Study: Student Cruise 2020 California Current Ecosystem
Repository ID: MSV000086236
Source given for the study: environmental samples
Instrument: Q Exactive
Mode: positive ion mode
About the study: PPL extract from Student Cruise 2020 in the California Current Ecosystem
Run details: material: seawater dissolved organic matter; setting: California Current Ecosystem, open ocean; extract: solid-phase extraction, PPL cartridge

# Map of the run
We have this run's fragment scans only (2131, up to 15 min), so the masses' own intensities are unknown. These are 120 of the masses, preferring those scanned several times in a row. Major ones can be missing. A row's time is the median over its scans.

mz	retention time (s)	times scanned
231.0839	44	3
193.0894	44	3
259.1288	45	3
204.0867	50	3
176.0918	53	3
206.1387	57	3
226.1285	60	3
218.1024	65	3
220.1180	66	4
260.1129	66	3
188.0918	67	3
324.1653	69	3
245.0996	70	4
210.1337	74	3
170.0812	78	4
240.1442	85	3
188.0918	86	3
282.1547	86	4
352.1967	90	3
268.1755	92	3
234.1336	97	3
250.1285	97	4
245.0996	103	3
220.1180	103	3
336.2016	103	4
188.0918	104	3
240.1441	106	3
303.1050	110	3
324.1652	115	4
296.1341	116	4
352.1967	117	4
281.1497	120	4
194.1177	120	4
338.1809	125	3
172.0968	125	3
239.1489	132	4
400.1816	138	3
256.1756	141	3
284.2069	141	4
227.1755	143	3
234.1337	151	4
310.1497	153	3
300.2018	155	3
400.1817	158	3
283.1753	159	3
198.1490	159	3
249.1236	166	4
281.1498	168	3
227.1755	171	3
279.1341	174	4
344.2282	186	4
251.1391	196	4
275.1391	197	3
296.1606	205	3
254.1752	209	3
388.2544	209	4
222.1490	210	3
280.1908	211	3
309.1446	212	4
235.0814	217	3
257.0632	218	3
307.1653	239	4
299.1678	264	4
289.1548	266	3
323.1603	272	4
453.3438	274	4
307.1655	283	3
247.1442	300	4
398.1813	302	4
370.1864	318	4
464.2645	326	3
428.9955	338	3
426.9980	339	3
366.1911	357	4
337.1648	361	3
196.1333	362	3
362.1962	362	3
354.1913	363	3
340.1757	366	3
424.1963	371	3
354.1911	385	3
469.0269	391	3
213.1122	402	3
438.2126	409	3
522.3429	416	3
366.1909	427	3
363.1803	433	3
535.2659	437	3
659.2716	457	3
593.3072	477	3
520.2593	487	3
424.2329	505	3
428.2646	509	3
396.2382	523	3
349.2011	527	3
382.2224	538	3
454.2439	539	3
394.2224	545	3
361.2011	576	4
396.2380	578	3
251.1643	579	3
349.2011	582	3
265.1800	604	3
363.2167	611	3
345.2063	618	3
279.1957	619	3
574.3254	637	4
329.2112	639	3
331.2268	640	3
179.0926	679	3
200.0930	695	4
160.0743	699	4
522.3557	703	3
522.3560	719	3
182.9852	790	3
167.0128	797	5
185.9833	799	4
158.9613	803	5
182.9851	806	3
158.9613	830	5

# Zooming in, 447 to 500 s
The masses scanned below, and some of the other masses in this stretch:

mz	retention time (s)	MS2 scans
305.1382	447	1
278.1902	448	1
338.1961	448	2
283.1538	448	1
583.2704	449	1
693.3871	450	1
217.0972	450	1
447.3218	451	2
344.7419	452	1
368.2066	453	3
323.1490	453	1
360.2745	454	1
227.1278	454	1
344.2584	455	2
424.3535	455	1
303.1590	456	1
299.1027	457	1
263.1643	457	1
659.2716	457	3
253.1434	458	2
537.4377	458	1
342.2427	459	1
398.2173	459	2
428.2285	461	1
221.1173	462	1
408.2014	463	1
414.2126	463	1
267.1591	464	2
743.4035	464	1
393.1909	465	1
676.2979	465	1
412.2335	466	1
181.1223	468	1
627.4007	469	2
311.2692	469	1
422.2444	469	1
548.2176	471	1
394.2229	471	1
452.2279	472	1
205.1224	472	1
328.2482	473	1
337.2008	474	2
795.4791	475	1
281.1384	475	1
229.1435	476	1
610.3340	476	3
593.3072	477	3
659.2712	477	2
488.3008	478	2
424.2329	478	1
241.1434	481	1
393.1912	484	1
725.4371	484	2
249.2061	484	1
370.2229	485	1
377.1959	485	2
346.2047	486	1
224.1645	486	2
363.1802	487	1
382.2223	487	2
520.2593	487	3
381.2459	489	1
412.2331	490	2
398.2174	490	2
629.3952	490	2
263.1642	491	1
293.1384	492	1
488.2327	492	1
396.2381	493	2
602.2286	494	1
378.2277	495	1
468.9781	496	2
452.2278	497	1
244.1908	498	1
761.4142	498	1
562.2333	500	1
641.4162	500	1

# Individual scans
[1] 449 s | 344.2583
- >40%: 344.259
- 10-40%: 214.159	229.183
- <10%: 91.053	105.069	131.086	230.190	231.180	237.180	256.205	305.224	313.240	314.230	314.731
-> Likely formula C22H33NO2 ([M+H]+, ion C22H34NO2+). This scan alone may not settle the call.
Assigned peaks:
344.259 = precursor
229.183 = C16H23N+•
214.159 = C15H20N+
131.086 = C10H11+

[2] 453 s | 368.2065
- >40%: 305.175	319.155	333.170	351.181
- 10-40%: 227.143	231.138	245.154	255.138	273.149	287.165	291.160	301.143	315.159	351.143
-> Likely formula C19H26O6 ([M+NH4]+, ion C19H30NO6+).
Assigned peaks:
351.181 = C19H27O6+ loss of NH3
319.155 = C18H23O5+
315.159 = C19H23O4+ loss of 2 H2O + NH3
305.175 = C18H25O4+ loss of CH5NO2
291.160 = C17H23O4+ loss of C2H7NO2
287.165 = C18H23O3+
273.149 = C17H21O3+
255.138 = C17H19O2+
245.154 = C16H21O2+
227.143 = C16H19O+

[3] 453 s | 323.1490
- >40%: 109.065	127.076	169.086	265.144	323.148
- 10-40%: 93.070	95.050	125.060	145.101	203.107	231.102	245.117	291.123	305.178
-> Likely formula C17H22O6 ([M+H]+, ion C17H23O6+).
Assigned peaks:
323.148 = precursor
291.123 = C16H19O5+ loss of CH4O
265.144 = C15H21O4+ loss of C2H2O2
231.102 = C14H15O3+ loss of C3H8O3
203.107 = C13H15O2+
169.086 = C9H13O3+
127.076 = C7H11O2+
125.060 = C7H9O2+
109.065 = C7H9O+
95.050 = C6H7O+
93.070 = C7H9+

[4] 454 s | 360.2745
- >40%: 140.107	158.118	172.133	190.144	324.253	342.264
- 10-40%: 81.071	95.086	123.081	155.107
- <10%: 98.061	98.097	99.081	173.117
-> Likely formula C19H37NO5 ([M+H]+, ion C19H38NO5+).
Assigned peaks:
342.264 = C19H36NO4+ loss of H2O
190.144 = C9H20NO3+
173.117 = C9H17O3+
172.133 = C9H18NO2+
158.118 = C8H16NO2+
155.107 = C9H15O2+
140.107 = C8H14NO+
123.081 = C8H11O+
99.081 = C6H11O+
98.097 = C6H12N+
98.061 = C5H8NO+
95.086 = C7H11+
81.071 = C6H9+

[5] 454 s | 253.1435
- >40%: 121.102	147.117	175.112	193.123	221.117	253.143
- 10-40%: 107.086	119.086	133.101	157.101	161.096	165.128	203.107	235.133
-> Likely formula C14H20O4 ([M+H]+, ion C14H21O4+).
Assigned peaks:
253.143 = precursor
235.133 = C14H19O3+ loss of H2O
221.117 = C13H17O3+ loss of CH4O
203.107 = C13H15O2+
193.123 = C12H17O2+ loss of C2H4O2
175.112 = C12H15O+ loss of C2H6O3
165.128 = C11H17O+ loss of C3H4O3
161.096 = C11H13O+ loss of C3H8O3
157.101 = C12H13+
147.117 = C11H15+
121.102 = C9H13+
119.086 = C9H11+
107.086 = C8H11+

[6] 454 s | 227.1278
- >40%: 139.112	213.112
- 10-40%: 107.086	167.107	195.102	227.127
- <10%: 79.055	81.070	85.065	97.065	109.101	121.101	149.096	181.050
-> Likely formula C12H18O4 ([M+H]+, ion C12H19O4+).
Assigned peaks:
227.127 = precursor
213.112 = C11H17O4+ loss of CH2
195.102 = C11H15O3+ loss of CH4O
167.107 = C10H15O2+ loss of C2H4O2
149.096 = C10H13O+ loss of C2H6O3
139.112 = C9H15O+ loss of C3H4O3
121.101 = C9H13+
107.086 = C8H11+
97.065 = C6H9O+
85.065 = C5H9O+
81.070 = C6H9+
79.055 = C6H7+
Ranked candidates for C12H18O4 [M+H]+:
dimethyl bicyclo[3.2.1]octane-1,5-dicarboxylate, COC(=O)C12CCCC(C(=O)OC)(CC1)C2: 9%
COC(=O)C12CCC(C)(COC1=O)C2(C)C (in silico): 5%
dimethyl bicyclo[2.2.2]octane-1,4-dicarboxylate, COC(=O)C12CCC(C(=O)OC)(CC1)CC2: 4%
not listed: 82%

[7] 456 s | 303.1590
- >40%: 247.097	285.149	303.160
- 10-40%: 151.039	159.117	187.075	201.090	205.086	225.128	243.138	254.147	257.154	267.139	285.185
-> The ion is C18H23O4+.
Assigned peaks:
303.160 = precursor
285.149 = C18H21O3+ loss of H2O
267.139 = C18H19O2+ loss of 2 H2O
257.154 = C17H21O2+ loss of CH2O2
247.097 = C14H15O4+ loss of C4H8
225.128 = C16H17O+ loss of C2H6O3
205.086 = C12H13O3+ loss of C6H10O
187.075 = C12H11O2+
159.117 = C12H15+
151.039 = C8H7O3+

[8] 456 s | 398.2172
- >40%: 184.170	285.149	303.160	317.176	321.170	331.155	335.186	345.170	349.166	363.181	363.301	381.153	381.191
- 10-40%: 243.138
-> The ion is C20H32NO7+.
Assigned peaks:
381.191 = C20H29O7+ loss of NH3
363.181 = C20H27O6+ loss of H2O + NH3
349.166 = C19H25O6+
345.170 = C20H25O5+ loss of 2 H2O + NH3
335.186 = C19H27O5+ loss of CH5NO2
331.155 = C19H23O5+
321.170 = C18H25O5+ loss of C2H7NO2
317.176 = C19H25O4+
303.160 = C18H23O4+
285.149 = C18H21O3+
184.170 = C11H22NO+

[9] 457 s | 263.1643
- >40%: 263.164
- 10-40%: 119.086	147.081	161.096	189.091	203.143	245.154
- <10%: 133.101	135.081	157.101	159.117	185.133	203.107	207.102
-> The ion is C16H23O3+.
Assigned peaks:
263.164 = precursor
245.154 = C16H21O2+ loss of H2O
207.102 = C12H15O3+ loss of C4H8
203.143 = C14H19O+ loss of C2H4O2
203.107 = C13H15O2+ loss of C3H8O
189.091 = C12H13O2+ loss of C4H10O
185.133 = C14H17+ loss of C2H6O3
161.096 = C11H13O+
159.117 = C12H15+
157.101 = C12H13+
147.081 = C10H11O+
135.081 = C9H11O+
119.086 = C9H11+

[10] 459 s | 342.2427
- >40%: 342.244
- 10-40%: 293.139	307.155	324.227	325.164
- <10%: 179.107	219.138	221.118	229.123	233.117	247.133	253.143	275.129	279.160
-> Best ion formula, uncertain: C22H32NO2+.

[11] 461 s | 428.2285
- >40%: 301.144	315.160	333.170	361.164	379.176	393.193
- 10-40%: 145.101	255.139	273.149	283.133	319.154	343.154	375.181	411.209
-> Likely formula C21H30O8 ([M+NH4]+, ion C21H34NO8+).
Assigned peaks:
393.193 = C21H29O7+ loss of H2O + NH3
379.176 = C20H27O7+
375.181 = C21H27O6+ loss of 2 H2O + NH3
343.154 = C20H23O5+
333.170 = C19H25O5+
319.154 = C18H23O5+
315.160 = C19H23O4+
301.144 = C18H21O4+
283.133 = C18H19O3+

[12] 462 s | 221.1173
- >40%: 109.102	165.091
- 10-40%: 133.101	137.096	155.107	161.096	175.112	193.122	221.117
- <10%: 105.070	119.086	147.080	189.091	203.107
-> The ion is C13H17O3+.
Assigned peaks:
221.117 = precursor
203.107 = C13H15O2+ loss of H2O
193.122 = C12H17O2+ loss of CO
189.091 = C12H13O2+ loss of CH4O
175.112 = C12H15O+ loss of CH2O2
165.091 = C10H13O2+ loss of C3H4O
161.096 = C11H13O+ loss of C2H4O2
155.107 = C9H15O2+ loss of C4H2O
147.080 = C10H11O+ loss of C3H6O2
137.096 = C9H13O+ loss of C4H4O2
119.086 = C9H11+
109.102 = C8H13+
105.070 = C8H9+

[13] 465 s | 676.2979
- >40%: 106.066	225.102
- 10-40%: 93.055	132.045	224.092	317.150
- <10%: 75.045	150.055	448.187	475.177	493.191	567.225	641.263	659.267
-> Likely formula C35H38N4O9 ([M+NH4]+, ion C35H42N5O9+).
Assigned peaks:
567.225 = C32H31N4O6+
225.102 = C14H13N2O+
224.092 = C11H14NO4+
150.055 = C8H8NO2+
132.045 = C8H6NO+
106.066 = C7H8N+
93.055 = C3H9O3+
75.045 = C3H7O2+
Ranked candidates for C35H38N4O9 [M+NH4]+:
O=C(Nc1ccc(Cc2ccc(NC(=O)OCC(O)CO)cc2)cc1)Nc1ccc(Cc2ccc(NC(=O)OCC(O)CO)cc2)cc1 (in silico): 20%
not listed: 80%

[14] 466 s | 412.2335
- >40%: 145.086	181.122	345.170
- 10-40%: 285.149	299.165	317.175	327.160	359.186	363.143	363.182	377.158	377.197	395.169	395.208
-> Likely formula C21H30O7 ([M+NH4]+, ion C21H34NO7+).
Assigned peaks:
395.208 = C21H31O7+ loss of NH3
377.197 = C21H29O6+ loss of H2O + NH3
363.182 = C20H27O6+
359.186 = C21H27O5+ loss of 2 H2O + NH3
345.170 = C20H25O5+
327.160 = C20H23O4+
317.175 = C19H25O4+
299.165 = C19H23O3+
285.149 = C18H21O3+
181.122 = C11H17O2+

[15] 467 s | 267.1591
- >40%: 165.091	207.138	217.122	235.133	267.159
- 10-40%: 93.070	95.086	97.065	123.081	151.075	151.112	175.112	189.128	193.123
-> The ion is C15H23O4+.
Assigned peaks:
267.159 = precursor
235.133 = C14H19O3+ loss of CH4O
217.122 = C14H17O2+
207.138 = C13H19O2+ loss of C2H4O2
193.123 = C12H17O2+ loss of C3H6O2
189.128 = C13H17O+ loss of C2H6O3
175.112 = C12H15O+ loss of C3H8O3
165.091 = C10H13O2+
151.112 = C10H15O+
151.075 = C9H11O2+
123.081 = C8H11O+
97.065 = C6H9O+
95.086 = C7H11+
93.070 = C7H9+

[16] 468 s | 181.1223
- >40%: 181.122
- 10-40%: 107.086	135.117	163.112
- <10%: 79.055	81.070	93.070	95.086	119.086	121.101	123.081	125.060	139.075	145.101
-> Neutral formula C11H16O2 ([M+H]+); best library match Dihydroactinidiolide, SMILES C1CCC(C)(C)C2=CC(=O)OC12C.
Assigned peaks:
181.122 = precursor
163.112 = C11H15O+ loss of H2O
139.075 = C8H11O2+ loss of C3H6
135.117 = C10H15+ loss of CH2O2
125.060 = C7H9O2+ loss of C4H8
123.081 = C8H11O+ loss of C3H6O
121.101 = C9H13+ loss of C2H4O2
119.086 = C9H11+ loss of C2H6O2
107.086 = C8H11+ loss of C3H6O2
95.086 = C7H11+ loss of C4H6O2
93.070 = C7H9+ loss of C4H8O2
81.070 = C6H9+
79.055 = C6H7+

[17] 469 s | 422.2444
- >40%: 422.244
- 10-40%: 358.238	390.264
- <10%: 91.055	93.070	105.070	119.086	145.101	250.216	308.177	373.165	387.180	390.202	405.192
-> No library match. Formula: undetermined. Small ions: 119.086 C9H11+, 105.070 C8H9+, 93.070 C7H9+, 91.055 C7H7+.

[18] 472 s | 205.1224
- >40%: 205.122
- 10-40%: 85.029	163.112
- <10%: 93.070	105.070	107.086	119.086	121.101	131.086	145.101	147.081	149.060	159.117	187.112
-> The ion is C13H17O2+.
Assigned peaks:
205.122 = precursor
187.112 = C13H15O+ loss of H2O
163.112 = C11H15O+ loss of C2H2O
159.117 = C12H15+ loss of CH2O2
149.060 = C9H9O2+ loss of C4H8
147.081 = C10H11O+ loss of C3H6O
131.086 = C10H11+ loss of C3H6O2
121.101 = C9H13+ loss of C4H4O2
119.086 = C9H11+ loss of C4H6O2
107.086 = C8H11+ loss of C5H6O2
105.070 = C8H9+
93.070 = C7H9+
85.029 = C4H5O2+

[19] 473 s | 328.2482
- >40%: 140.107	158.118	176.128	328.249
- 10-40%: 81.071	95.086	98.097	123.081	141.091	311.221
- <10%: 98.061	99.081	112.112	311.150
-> Level 3: C18H33NO4 | [M+H]+ | CC(C)CC1NC(=O)CCCCCCCC(C)OC(=O)CC1O or isomer.
Assigned peaks:
328.249 = precursor
176.128 = C8H18NO3+
158.118 = C8H16NO2+
140.107 = C8H14NO+
123.081 = C8H11O+
112.112 = C7H14N+

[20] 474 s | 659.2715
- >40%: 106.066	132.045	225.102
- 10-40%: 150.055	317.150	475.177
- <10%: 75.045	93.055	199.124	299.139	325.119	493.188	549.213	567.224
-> Likely formula C35H38N4O9 ([M+H]+, ion C35H39N4O9+).
Assigned peaks:
475.177 = C28H27O7+
317.150 = C17H21N2O4+
299.139 = C17H19N2O3+
225.102 = C14H13N2O+
150.055 = C8H8NO2+
132.045 = C8H6NO+
106.066 = C7H8N+
93.055 = C3H9O3+
75.045 = C3H7O2+
Ranked candidates for C35H38N4O9 [M+H]+:
O=C(Nc1ccc(Cc2ccc(NC(=O)OCC(O)CO)cc2)cc1)Nc1ccc(Cc2ccc(NC(=O)OCC(O)CO)cc2)cc1 (in silico): 20%
not listed: 80%

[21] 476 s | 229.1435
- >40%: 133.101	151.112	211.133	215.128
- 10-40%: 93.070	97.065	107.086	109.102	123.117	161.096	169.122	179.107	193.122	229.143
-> Likely formula C12H20O4 ([M+H]+, ion C12H21O4+).
Assigned peaks:
229.143 = precursor
215.128 = C11H19O4+ loss of CH2
211.133 = C12H19O3+ loss of H2O
193.122 = C12H17O2+ loss of 2 H2O
179.107 = C11H15O2+
169.122 = C10H17O2+ loss of C2H4O2
161.096 = C11H13O+
151.112 = C10H15O+ loss of C2H6O3
123.117 = C9H15+
109.102 = C8H13+
107.086 = C8H11+
97.065 = C6H9O+
93.070 = C7H9+

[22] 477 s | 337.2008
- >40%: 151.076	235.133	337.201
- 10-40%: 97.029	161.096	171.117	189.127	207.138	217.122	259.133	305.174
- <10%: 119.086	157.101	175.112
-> The ion is C19H29O5+.
Assigned peaks:
337.201 = precursor
259.133 = C16H19O3+
235.133 = C14H19O3+
217.122 = C14H17O2+
207.138 = C13H19O2+
189.127 = C13H17O+
175.112 = C12H15O+
171.117 = C13H15+
161.096 = C11H13O+
157.101 = C12H13+
151.076 = C9H11O2+
119.086 = C9H11+
97.029 = C5H5O2+

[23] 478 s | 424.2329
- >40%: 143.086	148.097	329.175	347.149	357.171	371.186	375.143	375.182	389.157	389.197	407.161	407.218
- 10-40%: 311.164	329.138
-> The ion is C22H34NO7+.
Assigned peaks:
389.197 = C22H29O6+ loss of H2O + NH3
375.182 = C21H27O6+
371.186 = C22H27O5+ loss of 2 H2O + NH3
357.171 = C21H25O5+
329.175 = C20H25O4+
143.086 = C11H11+

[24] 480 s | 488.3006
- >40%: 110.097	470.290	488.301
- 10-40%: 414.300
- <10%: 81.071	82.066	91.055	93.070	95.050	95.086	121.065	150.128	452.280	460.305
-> The ion is C28H42NO6+.
Assigned peaks:
488.301 = precursor
470.290 = C28H40NO5+ loss of H2O
414.300 = C26H40NO3+ loss of C2H2O3
150.128 = C10H16N+
121.065 = C8H9O+
110.097 = C7H12N+
95.050 = C6H7O+
93.070 = C7H9+
81.071 = C6H9+

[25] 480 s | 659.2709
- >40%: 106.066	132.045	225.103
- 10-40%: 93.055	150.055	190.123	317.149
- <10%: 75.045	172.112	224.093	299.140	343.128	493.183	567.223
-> Likely formula C35H38N4O9 ([M+H]+, ion C35H39N4O9+). Class: Benzene and substituted derivatives.
Assigned peaks:
317.149 = C14H23NO7+•
225.103 = C14H13N2O+
224.093 = C11H14NO4+
190.123 = C12H16NO+
150.055 = C8H8NO2+
132.045 = C8H6NO+
106.066 = C7H8N+
93.055 = C3H9O3+
75.045 = C3H7O2+
Ranked candidates for C35H38N4O9 [M+H]+:
O=C(Nc1ccc(Cc2ccc(NC(=O)OCC(O)CO)cc2)cc1)Nc1ccc(Cc2ccc(NC(=O)OCC(O)CO)cc2)cc1 (in silico): 20%
not listed: 80%

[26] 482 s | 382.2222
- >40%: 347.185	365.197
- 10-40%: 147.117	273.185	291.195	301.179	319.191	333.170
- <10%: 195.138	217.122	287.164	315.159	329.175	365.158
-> Likely formula C20H28O6 ([M+NH4]+, ion C20H32NO6+).
Assigned peaks:
365.197 = C20H29O6+ loss of NH3
347.185 = C20H27O5+ loss of H2O + NH3
333.170 = C19H25O5+
319.191 = C19H27O4+ loss of CH5NO2
287.164 = C18H23O3+
217.122 = C14H17O2+
195.138 = C12H19O2+
147.117 = C11H15+

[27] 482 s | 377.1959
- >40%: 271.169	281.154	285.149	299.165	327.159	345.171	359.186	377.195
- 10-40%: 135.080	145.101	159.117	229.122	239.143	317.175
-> The ion is C21H29O6+.
Assigned peaks:
377.195 = precursor
359.186 = C21H27O5+ loss of H2O
345.171 = C20H25O5+ loss of CH4O
327.159 = C20H23O4+
317.175 = C19H25O4+ loss of C2H4O2
299.165 = C19H23O3+ loss of C2H6O3
285.149 = C18H21O3+ loss of C3H8O3
281.154 = C19H21O2+
271.169 = C18H23O2+
239.143 = C17H19O+
229.122 = C15H17O2+
159.117 = C12H15+
135.080 = C9H11O+

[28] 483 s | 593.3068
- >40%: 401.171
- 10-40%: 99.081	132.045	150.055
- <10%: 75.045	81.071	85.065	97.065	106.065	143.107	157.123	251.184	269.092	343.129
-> Best ion formula, uncertain: C30H45N2O10+.
Assigned peaks:
401.171 = C21H25N2O6+
157.123 = C9H17O2+
150.055 = C8H8NO2+
143.107 = C8H15O2+
132.045 = C8H6NO+
106.065 = C7H8N+
99.081 = C6H11O+
97.065 = C6H9O+
85.065 = C5H9O+
81.071 = C6H9+
75.045 = C3H7O2+

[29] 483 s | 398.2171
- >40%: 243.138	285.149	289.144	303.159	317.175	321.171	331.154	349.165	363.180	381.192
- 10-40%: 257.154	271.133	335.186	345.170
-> Likely formula C20H28O7 ([M+NH4]+, ion C20H32NO7+).
Assigned peaks:
381.192 = C20H29O7+ loss of NH3
349.165 = C19H25O6+
335.186 = C19H27O5+ loss of CH5NO2
321.171 = C18H25O5+ loss of C2H7NO2
317.175 = C19H25O4+
303.159 = C18H23O4+
289.144 = C17H21O4+
285.149 = C18H21O3+
271.133 = C17H19O3+
257.154 = C17H21O2+

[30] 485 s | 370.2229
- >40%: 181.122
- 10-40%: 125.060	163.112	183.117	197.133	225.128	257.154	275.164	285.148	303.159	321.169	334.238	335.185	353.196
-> Likely formula C19H28O6 ([M+NH4]+, ion C19H32NO6+).
Assigned peaks:
257.154 = C17H21O2+
225.128 = C16H17O+
197.133 = C15H17+
183.117 = C14H15+
181.122 = C11H17O2+
163.112 = C11H15O+
125.060 = C7H9O2+

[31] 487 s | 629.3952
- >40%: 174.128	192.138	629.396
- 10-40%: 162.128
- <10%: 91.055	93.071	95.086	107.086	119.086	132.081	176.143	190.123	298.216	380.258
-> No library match. Formula: undetermined. Small ions: 174.128 C12H16N+, 162.128 C11H16N+, 119.086 C9H11+, 107.086 C8H11+, 95.086 C7H11+.

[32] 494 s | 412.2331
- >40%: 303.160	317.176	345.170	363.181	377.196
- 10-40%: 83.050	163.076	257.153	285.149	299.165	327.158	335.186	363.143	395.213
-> Likely formula C21H30O7 ([M+NH4]+, ion C21H34NO7+).
Assigned peaks:
377.196 = C21H29O6+ loss of H2O + NH3
363.181 = C20H27O6+
335.186 = C19H27O5+ loss of C2H7NO2
317.176 = C19H25O4+
303.160 = C18H23O4+
299.165 = C19H23O3+
285.149 = C18H21O3+
163.076 = C10H11O2+
83.050 = C5H7O+

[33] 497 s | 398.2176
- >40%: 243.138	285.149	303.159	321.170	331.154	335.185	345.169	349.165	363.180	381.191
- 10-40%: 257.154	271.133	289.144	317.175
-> Likely formula C20H28O7 ([M+NH4]+, ion C20H32NO7+).
Assigned peaks:
381.191 = C20H29O7+ loss of NH3
335.185 = C19H27O5+ loss of CH5NO2
321.170 = C18H25O5+ loss of C2H7NO2
303.159 = C18H23O4+
289.144 = C17H21O4+

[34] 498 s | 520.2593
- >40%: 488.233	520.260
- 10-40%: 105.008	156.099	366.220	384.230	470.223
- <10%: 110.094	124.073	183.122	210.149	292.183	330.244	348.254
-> Best ion formula, uncertain: C26H44Cl2NO5+.
Assigned peaks:
520.260 = precursor
488.233 = C25H40Cl2NO4+ loss of CH4O
470.223 = C25H38Cl2NO3+
384.230 = C21H35ClNO3+
366.220 = C21H33ClNO2+
210.149 = C12H20NO2+

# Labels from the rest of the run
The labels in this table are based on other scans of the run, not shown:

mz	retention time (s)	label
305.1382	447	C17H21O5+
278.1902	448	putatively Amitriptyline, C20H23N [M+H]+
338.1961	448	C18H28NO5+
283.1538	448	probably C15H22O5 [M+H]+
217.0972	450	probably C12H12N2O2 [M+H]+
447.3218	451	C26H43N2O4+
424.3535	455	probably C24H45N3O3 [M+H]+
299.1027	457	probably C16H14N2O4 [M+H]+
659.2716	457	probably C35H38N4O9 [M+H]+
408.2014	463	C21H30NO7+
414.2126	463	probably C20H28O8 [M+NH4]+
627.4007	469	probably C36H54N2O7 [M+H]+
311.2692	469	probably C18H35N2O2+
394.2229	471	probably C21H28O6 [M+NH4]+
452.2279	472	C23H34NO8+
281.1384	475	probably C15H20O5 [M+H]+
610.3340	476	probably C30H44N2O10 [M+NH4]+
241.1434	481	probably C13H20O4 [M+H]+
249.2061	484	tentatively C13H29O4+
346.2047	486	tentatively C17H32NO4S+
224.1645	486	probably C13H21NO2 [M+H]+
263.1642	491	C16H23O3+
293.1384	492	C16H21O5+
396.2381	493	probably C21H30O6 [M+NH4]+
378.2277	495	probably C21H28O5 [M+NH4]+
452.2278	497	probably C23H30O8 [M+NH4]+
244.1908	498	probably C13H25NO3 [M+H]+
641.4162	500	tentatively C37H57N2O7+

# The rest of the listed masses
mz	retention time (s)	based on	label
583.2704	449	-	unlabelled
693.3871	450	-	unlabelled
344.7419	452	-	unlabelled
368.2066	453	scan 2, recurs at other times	probably C19H26O6 [M+NH4]+ (perhaps background, or a peak's tail)
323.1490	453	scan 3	probably C17H22O6 [M+H]+
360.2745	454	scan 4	probably C19H37NO5 [M+H]+
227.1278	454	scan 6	probably C12H18O4 [M+H]+
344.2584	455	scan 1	probably C22H33NO2 [M+H]+
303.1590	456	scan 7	C18H23O4+
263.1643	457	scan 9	C16H23O3+
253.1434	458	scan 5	probably C14H20O4 [M+H]+
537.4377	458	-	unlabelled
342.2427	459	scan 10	tentatively C22H32NO2+
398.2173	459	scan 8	C20H32NO7+
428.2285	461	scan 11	probably C21H30O8 [M+NH4]+
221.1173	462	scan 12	C13H17O3+
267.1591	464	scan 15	C15H23O4+
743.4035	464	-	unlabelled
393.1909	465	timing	probably [M+H-H2O]+ of the molecule that gives 428.2285 (C21H30O8)
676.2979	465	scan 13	probably C35H38N4O9 [M+NH4]+
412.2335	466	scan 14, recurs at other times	probably C21H30O7 [M+NH4]+ (perhaps background, or a peak's tail)
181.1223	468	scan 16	putatively Dihydroactinidiolide, C11H16O2 [M+H]+
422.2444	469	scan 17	unlabelled
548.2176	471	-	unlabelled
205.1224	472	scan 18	C13H17O2+
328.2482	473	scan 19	tentatively CC(C)CC1NC(=O)CCCCCCCC(C)OC(=O)CC1O or an isomer, C18H33NO4 [M+H]+
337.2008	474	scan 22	C19H29O5+
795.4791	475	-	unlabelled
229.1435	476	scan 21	probably C12H20O4 [M+H]+
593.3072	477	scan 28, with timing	probably [M+H]+ of the molecule that gives 610.3340 (C30H44N2O10)
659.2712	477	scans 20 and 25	probably C35H38N4O9 [M+H]+
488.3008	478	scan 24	C28H42NO6+
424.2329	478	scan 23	C22H34NO7+
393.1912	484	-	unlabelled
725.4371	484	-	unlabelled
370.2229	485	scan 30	probably C19H28O6 [M+NH4]+
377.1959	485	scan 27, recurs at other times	C21H29O6+ (perhaps background, or a peak's tail)
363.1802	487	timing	probably [M+H-H2O]+ of the molecule that gives 398.2174 (C20H28O7)
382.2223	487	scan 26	probably C20H28O6 [M+NH4]+
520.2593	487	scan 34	tentatively C26H44Cl2NO5+
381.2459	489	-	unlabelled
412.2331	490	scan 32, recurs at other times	probably C21H30O7 [M+NH4]+ (perhaps background, or a peak's tail)
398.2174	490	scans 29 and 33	probably C20H28O7 [M+NH4]+
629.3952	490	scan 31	unlabelled
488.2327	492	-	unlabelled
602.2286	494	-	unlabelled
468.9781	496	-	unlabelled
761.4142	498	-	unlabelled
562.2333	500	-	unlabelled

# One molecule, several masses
- At 461 s, 2 masses probably come from one molecule, C21H30O8: 428.2285 [M+NH4]+ and 393.1909 [M+H-H2O]+.
- At 476 s, 2 masses probably come from one molecule, C30H44N2O10: 610.3340 [M+NH4]+ and 593.3072 [M+H]+.
- At 490 s, 2 masses probably come from one molecule, C20H28O7: 398.2174 [M+NH4]+ and 363.1802 [M+H-H2O]+.